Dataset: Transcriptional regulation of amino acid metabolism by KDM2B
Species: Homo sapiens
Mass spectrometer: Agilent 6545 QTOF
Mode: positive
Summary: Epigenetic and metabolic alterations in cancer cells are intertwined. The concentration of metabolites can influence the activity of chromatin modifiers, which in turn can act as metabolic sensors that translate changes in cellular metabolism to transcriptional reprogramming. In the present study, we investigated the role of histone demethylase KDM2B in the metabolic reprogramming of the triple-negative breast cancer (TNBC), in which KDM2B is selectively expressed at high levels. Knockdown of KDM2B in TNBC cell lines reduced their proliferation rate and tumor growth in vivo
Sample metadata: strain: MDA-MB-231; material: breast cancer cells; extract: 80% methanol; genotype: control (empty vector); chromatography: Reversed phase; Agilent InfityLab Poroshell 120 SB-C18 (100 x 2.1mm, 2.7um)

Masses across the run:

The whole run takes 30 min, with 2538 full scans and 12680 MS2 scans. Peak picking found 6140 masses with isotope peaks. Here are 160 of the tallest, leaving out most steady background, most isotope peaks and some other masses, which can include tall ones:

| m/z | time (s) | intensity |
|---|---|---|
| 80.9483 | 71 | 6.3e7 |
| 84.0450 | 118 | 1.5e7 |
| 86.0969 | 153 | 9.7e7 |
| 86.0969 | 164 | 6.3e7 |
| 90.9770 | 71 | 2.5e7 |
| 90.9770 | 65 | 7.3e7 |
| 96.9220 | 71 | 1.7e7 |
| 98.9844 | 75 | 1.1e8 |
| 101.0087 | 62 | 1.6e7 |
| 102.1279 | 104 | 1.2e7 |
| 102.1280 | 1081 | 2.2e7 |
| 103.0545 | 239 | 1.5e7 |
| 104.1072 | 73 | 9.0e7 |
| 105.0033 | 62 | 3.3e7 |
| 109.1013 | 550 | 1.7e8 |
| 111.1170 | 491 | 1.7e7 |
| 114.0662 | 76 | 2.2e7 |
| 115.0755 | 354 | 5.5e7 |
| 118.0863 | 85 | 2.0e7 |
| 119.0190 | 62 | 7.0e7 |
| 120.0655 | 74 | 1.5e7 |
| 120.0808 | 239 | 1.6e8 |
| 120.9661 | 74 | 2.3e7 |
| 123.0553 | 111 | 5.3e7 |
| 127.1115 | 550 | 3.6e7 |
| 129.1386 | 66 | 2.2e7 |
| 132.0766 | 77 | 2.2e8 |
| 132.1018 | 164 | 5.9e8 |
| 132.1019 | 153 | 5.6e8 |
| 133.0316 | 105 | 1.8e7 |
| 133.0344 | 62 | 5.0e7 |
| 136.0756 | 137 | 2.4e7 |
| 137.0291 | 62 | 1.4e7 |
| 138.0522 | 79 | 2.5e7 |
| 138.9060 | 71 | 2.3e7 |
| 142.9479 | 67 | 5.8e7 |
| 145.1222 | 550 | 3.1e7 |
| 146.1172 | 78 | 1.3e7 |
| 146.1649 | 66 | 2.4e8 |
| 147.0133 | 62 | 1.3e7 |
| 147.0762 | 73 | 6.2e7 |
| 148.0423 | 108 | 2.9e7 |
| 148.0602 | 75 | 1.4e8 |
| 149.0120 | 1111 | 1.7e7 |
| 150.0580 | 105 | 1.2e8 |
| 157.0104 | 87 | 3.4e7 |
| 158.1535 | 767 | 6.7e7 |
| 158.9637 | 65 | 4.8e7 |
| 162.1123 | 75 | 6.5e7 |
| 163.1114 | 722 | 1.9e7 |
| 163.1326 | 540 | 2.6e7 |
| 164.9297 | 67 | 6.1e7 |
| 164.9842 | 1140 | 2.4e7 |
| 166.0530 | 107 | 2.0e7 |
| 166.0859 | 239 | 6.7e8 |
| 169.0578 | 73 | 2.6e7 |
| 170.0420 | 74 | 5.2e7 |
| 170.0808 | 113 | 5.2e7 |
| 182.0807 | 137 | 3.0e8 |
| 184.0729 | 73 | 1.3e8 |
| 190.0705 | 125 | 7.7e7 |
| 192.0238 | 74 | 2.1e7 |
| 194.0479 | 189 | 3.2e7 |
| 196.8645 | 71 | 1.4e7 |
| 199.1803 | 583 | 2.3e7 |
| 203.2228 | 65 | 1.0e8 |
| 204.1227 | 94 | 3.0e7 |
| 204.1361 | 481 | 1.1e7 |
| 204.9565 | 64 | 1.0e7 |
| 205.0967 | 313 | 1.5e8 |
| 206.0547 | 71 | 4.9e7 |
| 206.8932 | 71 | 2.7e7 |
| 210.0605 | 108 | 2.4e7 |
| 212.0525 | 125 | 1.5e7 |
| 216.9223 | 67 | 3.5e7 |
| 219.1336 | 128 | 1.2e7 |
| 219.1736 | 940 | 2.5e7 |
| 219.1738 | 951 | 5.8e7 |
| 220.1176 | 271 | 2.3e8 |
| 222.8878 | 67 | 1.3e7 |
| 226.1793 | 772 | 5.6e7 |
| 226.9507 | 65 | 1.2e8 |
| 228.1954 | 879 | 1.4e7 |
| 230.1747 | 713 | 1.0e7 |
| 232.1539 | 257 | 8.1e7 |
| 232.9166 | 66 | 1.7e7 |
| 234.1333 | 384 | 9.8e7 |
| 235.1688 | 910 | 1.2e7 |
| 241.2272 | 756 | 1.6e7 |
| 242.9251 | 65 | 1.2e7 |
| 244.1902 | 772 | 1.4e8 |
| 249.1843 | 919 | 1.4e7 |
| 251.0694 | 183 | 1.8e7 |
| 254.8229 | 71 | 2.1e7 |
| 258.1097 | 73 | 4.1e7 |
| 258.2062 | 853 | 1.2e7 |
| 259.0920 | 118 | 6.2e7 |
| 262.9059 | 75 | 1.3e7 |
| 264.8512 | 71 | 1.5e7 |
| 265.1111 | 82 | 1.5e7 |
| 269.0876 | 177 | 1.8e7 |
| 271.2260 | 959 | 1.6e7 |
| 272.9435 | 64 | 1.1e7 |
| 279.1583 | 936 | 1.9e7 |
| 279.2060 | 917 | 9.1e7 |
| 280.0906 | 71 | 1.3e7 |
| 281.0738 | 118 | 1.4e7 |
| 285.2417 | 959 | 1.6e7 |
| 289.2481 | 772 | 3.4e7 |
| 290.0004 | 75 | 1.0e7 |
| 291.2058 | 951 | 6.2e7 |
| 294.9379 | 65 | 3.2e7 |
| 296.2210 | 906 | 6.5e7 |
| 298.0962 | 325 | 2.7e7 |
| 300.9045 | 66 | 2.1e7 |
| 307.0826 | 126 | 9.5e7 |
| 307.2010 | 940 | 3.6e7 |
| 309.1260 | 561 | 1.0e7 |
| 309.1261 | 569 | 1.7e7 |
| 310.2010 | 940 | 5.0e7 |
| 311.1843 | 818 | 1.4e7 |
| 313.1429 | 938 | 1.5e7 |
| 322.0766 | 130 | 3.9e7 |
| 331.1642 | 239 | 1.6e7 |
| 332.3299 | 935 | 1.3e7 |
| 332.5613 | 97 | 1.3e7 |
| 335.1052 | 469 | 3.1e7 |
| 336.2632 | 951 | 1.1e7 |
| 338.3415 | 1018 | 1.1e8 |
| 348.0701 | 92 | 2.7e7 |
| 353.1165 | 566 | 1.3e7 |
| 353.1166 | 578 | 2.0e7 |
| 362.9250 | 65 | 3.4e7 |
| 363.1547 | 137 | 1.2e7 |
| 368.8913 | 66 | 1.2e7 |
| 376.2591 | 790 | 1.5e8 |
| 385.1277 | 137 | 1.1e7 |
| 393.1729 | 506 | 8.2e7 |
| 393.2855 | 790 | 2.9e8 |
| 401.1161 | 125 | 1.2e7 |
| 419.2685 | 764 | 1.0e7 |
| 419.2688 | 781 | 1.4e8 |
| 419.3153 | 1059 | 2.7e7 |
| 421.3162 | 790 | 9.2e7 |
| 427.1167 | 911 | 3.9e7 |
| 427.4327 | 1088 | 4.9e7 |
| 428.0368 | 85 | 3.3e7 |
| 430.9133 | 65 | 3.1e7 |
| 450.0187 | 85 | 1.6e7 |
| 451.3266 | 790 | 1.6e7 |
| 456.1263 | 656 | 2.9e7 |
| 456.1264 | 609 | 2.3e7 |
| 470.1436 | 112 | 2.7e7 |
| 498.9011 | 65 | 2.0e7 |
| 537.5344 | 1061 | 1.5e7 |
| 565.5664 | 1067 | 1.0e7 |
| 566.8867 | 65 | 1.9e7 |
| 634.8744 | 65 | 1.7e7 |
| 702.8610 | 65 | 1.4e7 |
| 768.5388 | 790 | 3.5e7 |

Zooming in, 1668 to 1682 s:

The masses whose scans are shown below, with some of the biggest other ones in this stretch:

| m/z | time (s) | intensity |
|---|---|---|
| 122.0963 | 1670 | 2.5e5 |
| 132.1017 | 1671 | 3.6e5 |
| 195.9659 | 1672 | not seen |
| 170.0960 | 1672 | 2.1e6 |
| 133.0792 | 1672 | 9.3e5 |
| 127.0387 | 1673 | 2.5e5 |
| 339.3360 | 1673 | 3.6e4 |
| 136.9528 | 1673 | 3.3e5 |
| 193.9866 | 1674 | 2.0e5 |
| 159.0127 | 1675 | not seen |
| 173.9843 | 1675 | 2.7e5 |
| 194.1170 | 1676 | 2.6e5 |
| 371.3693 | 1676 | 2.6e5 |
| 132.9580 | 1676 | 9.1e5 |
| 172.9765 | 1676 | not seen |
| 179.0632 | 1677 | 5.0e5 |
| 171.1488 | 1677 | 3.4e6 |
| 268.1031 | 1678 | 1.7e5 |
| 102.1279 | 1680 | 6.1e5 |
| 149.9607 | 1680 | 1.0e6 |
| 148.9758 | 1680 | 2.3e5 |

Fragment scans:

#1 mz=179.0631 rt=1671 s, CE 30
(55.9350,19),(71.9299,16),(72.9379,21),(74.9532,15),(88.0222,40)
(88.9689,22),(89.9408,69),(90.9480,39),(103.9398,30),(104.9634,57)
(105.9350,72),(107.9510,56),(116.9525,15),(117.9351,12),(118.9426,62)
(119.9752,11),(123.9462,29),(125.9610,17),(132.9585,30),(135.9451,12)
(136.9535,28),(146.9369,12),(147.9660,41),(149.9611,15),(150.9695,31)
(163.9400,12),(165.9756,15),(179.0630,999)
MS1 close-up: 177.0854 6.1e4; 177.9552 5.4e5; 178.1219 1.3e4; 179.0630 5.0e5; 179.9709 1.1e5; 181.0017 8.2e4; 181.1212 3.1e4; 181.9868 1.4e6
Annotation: Likely inorganic or metal-containing ion. (p = 0.80)

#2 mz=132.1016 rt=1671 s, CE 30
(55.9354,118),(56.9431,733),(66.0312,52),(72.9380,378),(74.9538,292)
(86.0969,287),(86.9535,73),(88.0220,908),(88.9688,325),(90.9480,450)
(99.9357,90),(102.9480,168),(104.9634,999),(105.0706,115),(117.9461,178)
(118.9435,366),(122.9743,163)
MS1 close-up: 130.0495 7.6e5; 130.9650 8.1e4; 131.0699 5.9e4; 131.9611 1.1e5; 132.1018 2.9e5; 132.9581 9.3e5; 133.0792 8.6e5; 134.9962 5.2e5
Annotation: Composition C6H14NO2+; not identified further. Some main peaks are unassigned, so the spectrum may be mixed.

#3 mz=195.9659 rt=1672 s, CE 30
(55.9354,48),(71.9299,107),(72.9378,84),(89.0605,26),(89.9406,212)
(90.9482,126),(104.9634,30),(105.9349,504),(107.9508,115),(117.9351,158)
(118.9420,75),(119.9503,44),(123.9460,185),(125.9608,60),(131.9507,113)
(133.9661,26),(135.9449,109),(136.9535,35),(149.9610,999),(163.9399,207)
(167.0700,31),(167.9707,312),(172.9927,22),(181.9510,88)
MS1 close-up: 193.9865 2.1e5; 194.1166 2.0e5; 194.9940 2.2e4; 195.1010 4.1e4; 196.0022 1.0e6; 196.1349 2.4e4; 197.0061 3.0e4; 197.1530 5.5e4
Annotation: Likely inorganic or metal-containing ion. (p = 0.80)

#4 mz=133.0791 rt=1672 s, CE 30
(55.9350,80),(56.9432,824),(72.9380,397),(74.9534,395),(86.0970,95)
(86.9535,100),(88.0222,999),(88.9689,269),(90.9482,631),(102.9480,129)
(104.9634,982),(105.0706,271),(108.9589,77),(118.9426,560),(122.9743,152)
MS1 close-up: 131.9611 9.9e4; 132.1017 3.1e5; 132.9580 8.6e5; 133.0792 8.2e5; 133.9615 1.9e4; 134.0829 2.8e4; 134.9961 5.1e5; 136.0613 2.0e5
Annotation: Ion formula probably C5H13N2S+. Some main peaks are unassigned, so the spectrum may be mixed. The spectrum may be mixed.

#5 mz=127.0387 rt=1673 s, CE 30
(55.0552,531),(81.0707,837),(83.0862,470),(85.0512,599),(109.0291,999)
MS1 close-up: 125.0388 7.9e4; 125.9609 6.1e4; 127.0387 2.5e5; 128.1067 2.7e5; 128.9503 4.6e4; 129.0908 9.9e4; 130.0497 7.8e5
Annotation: Composition C6H7O3+; not identified further.

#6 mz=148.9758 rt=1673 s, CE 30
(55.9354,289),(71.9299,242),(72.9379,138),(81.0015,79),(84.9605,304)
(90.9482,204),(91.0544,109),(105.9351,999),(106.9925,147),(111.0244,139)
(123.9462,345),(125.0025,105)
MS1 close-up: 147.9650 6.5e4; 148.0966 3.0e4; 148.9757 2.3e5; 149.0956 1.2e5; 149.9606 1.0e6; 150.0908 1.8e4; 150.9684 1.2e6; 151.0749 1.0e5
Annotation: Likely inorganic or metal-containing ion. (p = 0.80)

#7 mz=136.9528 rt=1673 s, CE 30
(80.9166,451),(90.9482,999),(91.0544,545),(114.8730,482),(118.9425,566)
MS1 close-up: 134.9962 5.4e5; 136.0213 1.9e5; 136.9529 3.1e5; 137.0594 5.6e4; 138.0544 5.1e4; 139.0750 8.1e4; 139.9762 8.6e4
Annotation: Likely inorganic or metal-containing ion. (p = 0.65)

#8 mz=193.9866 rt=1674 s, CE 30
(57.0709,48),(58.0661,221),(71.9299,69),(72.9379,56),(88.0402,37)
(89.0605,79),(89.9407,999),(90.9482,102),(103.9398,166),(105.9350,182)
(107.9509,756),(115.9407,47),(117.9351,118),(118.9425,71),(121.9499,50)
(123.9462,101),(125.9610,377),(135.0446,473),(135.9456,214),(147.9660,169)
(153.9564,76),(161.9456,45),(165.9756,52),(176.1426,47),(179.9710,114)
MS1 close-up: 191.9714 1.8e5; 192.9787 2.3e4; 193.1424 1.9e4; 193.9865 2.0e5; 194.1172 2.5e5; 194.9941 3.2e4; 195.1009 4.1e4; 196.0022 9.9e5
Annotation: Likely inorganic or metal-containing ion. (p = 0.80) The spectrum may be mixed.

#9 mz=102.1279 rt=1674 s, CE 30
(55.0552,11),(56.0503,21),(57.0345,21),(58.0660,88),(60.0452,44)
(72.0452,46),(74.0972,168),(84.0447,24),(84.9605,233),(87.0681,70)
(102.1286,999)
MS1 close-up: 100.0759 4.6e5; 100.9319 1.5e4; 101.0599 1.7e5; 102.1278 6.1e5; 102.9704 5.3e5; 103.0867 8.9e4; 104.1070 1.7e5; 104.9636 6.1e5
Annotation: Ion formula probably C6H16N+.

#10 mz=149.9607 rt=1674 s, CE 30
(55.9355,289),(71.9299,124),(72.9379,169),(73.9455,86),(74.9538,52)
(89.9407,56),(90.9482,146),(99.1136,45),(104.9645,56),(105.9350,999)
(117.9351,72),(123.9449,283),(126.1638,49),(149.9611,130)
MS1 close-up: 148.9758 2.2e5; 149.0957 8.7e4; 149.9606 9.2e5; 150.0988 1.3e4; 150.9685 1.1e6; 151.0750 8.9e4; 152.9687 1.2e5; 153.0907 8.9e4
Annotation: Likely inorganic or metal-containing ion. (p = 0.80)

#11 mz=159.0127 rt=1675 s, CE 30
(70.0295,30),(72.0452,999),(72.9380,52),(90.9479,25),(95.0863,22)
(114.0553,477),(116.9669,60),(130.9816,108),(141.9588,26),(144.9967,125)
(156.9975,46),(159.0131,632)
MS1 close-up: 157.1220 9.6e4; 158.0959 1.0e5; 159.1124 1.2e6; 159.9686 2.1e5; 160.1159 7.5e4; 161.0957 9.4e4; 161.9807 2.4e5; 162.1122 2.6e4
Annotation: Likely inorganic or metal-containing ion. A better scan would help confirm this. (p = 0.78)

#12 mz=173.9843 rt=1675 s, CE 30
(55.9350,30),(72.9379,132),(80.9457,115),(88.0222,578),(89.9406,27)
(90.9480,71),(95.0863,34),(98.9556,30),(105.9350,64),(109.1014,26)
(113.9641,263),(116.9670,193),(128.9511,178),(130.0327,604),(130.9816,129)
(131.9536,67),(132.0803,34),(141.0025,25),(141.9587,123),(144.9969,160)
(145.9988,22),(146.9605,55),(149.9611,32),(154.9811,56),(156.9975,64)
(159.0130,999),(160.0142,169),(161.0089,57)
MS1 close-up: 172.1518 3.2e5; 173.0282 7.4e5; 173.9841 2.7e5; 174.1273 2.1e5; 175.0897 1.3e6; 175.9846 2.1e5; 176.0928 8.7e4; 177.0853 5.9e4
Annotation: Likely inorganic or metal-containing ion. A better scan would help confirm this. (p = 0.78)

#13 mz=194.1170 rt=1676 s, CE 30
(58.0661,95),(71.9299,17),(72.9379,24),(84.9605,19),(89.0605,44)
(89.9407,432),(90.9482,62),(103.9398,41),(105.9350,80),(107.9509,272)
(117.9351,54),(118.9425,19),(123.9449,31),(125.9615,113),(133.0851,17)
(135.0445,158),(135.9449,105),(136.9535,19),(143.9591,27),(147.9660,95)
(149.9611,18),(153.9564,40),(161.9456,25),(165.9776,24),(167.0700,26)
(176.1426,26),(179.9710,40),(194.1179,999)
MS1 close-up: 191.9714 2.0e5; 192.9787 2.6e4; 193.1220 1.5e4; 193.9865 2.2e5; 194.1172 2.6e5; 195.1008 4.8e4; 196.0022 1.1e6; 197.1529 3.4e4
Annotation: Ion formula probably C11H16NO2+.

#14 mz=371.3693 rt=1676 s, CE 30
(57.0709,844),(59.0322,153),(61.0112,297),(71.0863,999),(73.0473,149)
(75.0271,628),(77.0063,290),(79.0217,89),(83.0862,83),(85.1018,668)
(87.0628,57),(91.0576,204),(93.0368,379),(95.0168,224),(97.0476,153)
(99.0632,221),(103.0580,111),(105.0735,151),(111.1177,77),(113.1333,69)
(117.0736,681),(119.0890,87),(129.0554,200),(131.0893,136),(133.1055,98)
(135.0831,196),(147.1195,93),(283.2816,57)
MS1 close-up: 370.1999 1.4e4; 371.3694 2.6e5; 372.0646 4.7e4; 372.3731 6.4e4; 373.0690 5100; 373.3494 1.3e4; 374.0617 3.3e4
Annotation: Low-mass fragments fit 129.0554 C6H9O3+, 113.1333 C8H17+, 111.1177 C8H15+, 85.1018 C6H13+, 83.0862 C6H11+. No confident formula. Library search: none.

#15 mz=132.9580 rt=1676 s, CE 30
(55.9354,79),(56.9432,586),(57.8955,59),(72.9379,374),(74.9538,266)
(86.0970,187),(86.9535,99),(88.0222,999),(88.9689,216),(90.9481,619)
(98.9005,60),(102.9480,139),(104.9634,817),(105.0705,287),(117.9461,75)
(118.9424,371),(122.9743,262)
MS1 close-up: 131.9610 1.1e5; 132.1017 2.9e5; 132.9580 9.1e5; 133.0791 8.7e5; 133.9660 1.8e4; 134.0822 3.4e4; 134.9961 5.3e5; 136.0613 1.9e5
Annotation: Likely inorganic or metal-containing ion. (p = 0.80)

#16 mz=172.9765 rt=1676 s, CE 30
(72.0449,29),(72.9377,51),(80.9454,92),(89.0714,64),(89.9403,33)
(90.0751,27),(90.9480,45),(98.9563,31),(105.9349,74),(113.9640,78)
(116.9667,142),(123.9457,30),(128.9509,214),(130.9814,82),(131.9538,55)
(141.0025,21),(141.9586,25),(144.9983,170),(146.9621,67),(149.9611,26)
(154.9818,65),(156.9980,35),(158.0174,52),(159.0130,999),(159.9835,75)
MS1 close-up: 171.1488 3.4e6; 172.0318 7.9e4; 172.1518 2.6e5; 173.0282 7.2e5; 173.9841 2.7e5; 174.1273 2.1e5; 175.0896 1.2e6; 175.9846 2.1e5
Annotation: Likely inorganic or metal-containing ion. (p = 0.80)

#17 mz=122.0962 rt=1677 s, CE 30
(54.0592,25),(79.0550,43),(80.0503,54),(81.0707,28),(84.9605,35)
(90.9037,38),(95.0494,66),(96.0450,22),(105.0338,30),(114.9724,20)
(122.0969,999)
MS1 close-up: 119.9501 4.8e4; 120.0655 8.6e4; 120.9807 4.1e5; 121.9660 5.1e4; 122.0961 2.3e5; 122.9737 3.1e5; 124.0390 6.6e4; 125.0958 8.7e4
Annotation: Composition C8H12N+; not identified further. A better scan would help confirm this.

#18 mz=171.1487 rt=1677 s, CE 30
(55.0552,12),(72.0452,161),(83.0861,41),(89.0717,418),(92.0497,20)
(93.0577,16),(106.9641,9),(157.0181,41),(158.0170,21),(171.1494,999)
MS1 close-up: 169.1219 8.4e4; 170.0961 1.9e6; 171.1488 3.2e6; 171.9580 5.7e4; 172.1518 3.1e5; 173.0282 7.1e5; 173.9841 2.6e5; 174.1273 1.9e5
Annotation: [M+H]+ of C9H18N2O; best candidate, uncertain: 3-Cyclohexyl-1,1-dimethylurea, CN(C)C(=O)NC1CCCCC1. (p = 0.65).
Possible structures for C9H18N2O [M+H]+ (probability):
  3-Cyclohexyl-1,1-dimethylurea, CN(C)C(=O)NC1CCCCC1 65%
  not listed 35%
Peaks:
  72.0452: C3H6NO+ (C6H13N lost)
  83.0861: C6H11+ (C3H8N2O lost)
  89.0717: C3H9N2O+ (C6H10 lost)
  92.0497: C6H6N+
  171.1494: C9H19N2O+ (precursor)

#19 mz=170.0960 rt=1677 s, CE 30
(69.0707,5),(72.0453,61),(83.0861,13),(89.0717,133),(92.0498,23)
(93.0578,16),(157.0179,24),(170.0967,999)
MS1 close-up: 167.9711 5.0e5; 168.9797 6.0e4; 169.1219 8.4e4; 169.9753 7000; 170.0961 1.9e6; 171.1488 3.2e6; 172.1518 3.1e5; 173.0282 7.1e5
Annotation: Composition C12H12N+; not identified further.

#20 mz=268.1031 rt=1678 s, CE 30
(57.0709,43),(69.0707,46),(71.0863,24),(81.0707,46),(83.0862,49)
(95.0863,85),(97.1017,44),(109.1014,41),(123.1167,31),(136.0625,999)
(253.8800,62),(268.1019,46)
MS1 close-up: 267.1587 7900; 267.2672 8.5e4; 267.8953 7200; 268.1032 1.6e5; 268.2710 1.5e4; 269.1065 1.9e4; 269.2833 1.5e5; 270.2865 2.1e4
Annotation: [M+H]+ of C10H13N5O4; best candidate, uncertain: Adenosine, Nc1ncnc2c1ncn2C1OC(CO)C(O)C1O. (p = 0.54). Class: Purine nucleosides.
Possible structures for C10H13N5O4 [M+H]+ (probability):
  Adenosine, Nc1ncnc2c1ncn2C1OC(CO)C(O)C1O 54%
  not listed 46%
Peaks:
  57.0709: C4H9+
  69.0707: C5H9+ (C5H5N5O4 lost)
  81.0707: C6H9+ (C4H5N5O4 lost)
  83.0862: C6H11+ (C4H3N5O4 lost)
  95.0863: C7H11+ (C3H3N5O4 lost)
  97.1017: C7H13+ (C3HN5O4 lost)
  136.0625: C5H6N5+ (C5H8O4 lost)
  268.1019: C10H14N5O4+ (precursor)

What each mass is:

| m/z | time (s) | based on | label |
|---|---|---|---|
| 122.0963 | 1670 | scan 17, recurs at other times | probably C8H12N+ (perhaps background, or a peak's tail) |
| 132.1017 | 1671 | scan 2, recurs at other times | probably C6H14NO2+ (the spectrum may be mixed) (perhaps background, or a peak's tail) |
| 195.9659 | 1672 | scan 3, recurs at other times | probably an inorganic or metal-containing ion (not in the survey scan, so doubtful) (perhaps background, or a peak's tail) |
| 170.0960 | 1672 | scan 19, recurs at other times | probably C12H12N+ (perhaps background, or a peak's tail) |
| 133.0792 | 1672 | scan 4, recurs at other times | tentatively C5H13N2S+ (the spectrum may be mixed) (perhaps background, or a peak's tail) |
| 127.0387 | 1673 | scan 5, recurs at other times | probably C6H7O3+ (perhaps background, or a peak's tail) |
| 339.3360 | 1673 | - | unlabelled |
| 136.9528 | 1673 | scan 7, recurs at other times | probably an inorganic or metal-containing ion (perhaps background, or a peak's tail) |
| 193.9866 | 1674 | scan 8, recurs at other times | probably an inorganic or metal-containing ion (perhaps background, or a peak's tail) |
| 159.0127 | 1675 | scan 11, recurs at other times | probably an inorganic or metal-containing ion (not in the survey scan, so doubtful) (perhaps background, or a peak's tail) |
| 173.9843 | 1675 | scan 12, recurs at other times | probably an inorganic or metal-containing ion (perhaps background, or a peak's tail) |
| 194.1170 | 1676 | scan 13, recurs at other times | tentatively C11H16NO2+ (perhaps background, or a peak's tail) |
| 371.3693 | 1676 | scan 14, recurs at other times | unlabelled (perhaps background, or a peak's tail) |
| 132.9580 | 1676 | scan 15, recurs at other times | probably an inorganic or metal-containing ion (perhaps background, or a peak's tail) |
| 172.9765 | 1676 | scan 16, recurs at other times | probably an inorganic or metal-containing ion (not in the survey scan, so doubtful) (perhaps background, or a peak's tail) |
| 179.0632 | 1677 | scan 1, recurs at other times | probably an inorganic or metal-containing ion (perhaps background, or a peak's tail) |
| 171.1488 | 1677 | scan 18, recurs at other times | tentatively 3-Cyclohexyl-1,1-dimethylurea, C9H18N2O [M+H]+ (perhaps background, or a peak's tail) |
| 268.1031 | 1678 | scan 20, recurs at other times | tentatively Adenosine, C10H13N5O4 [M+H]+ (perhaps background, or a peak's tail) |
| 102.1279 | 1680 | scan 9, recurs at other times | tentatively C6H16N+ (perhaps background, or a peak's tail) |
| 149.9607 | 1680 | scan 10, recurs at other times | probably an inorganic or metal-containing ion (perhaps background, or a peak's tail) |
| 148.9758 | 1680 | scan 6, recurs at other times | probably an inorganic or metal-containing ion (perhaps background, or a peak's tail) |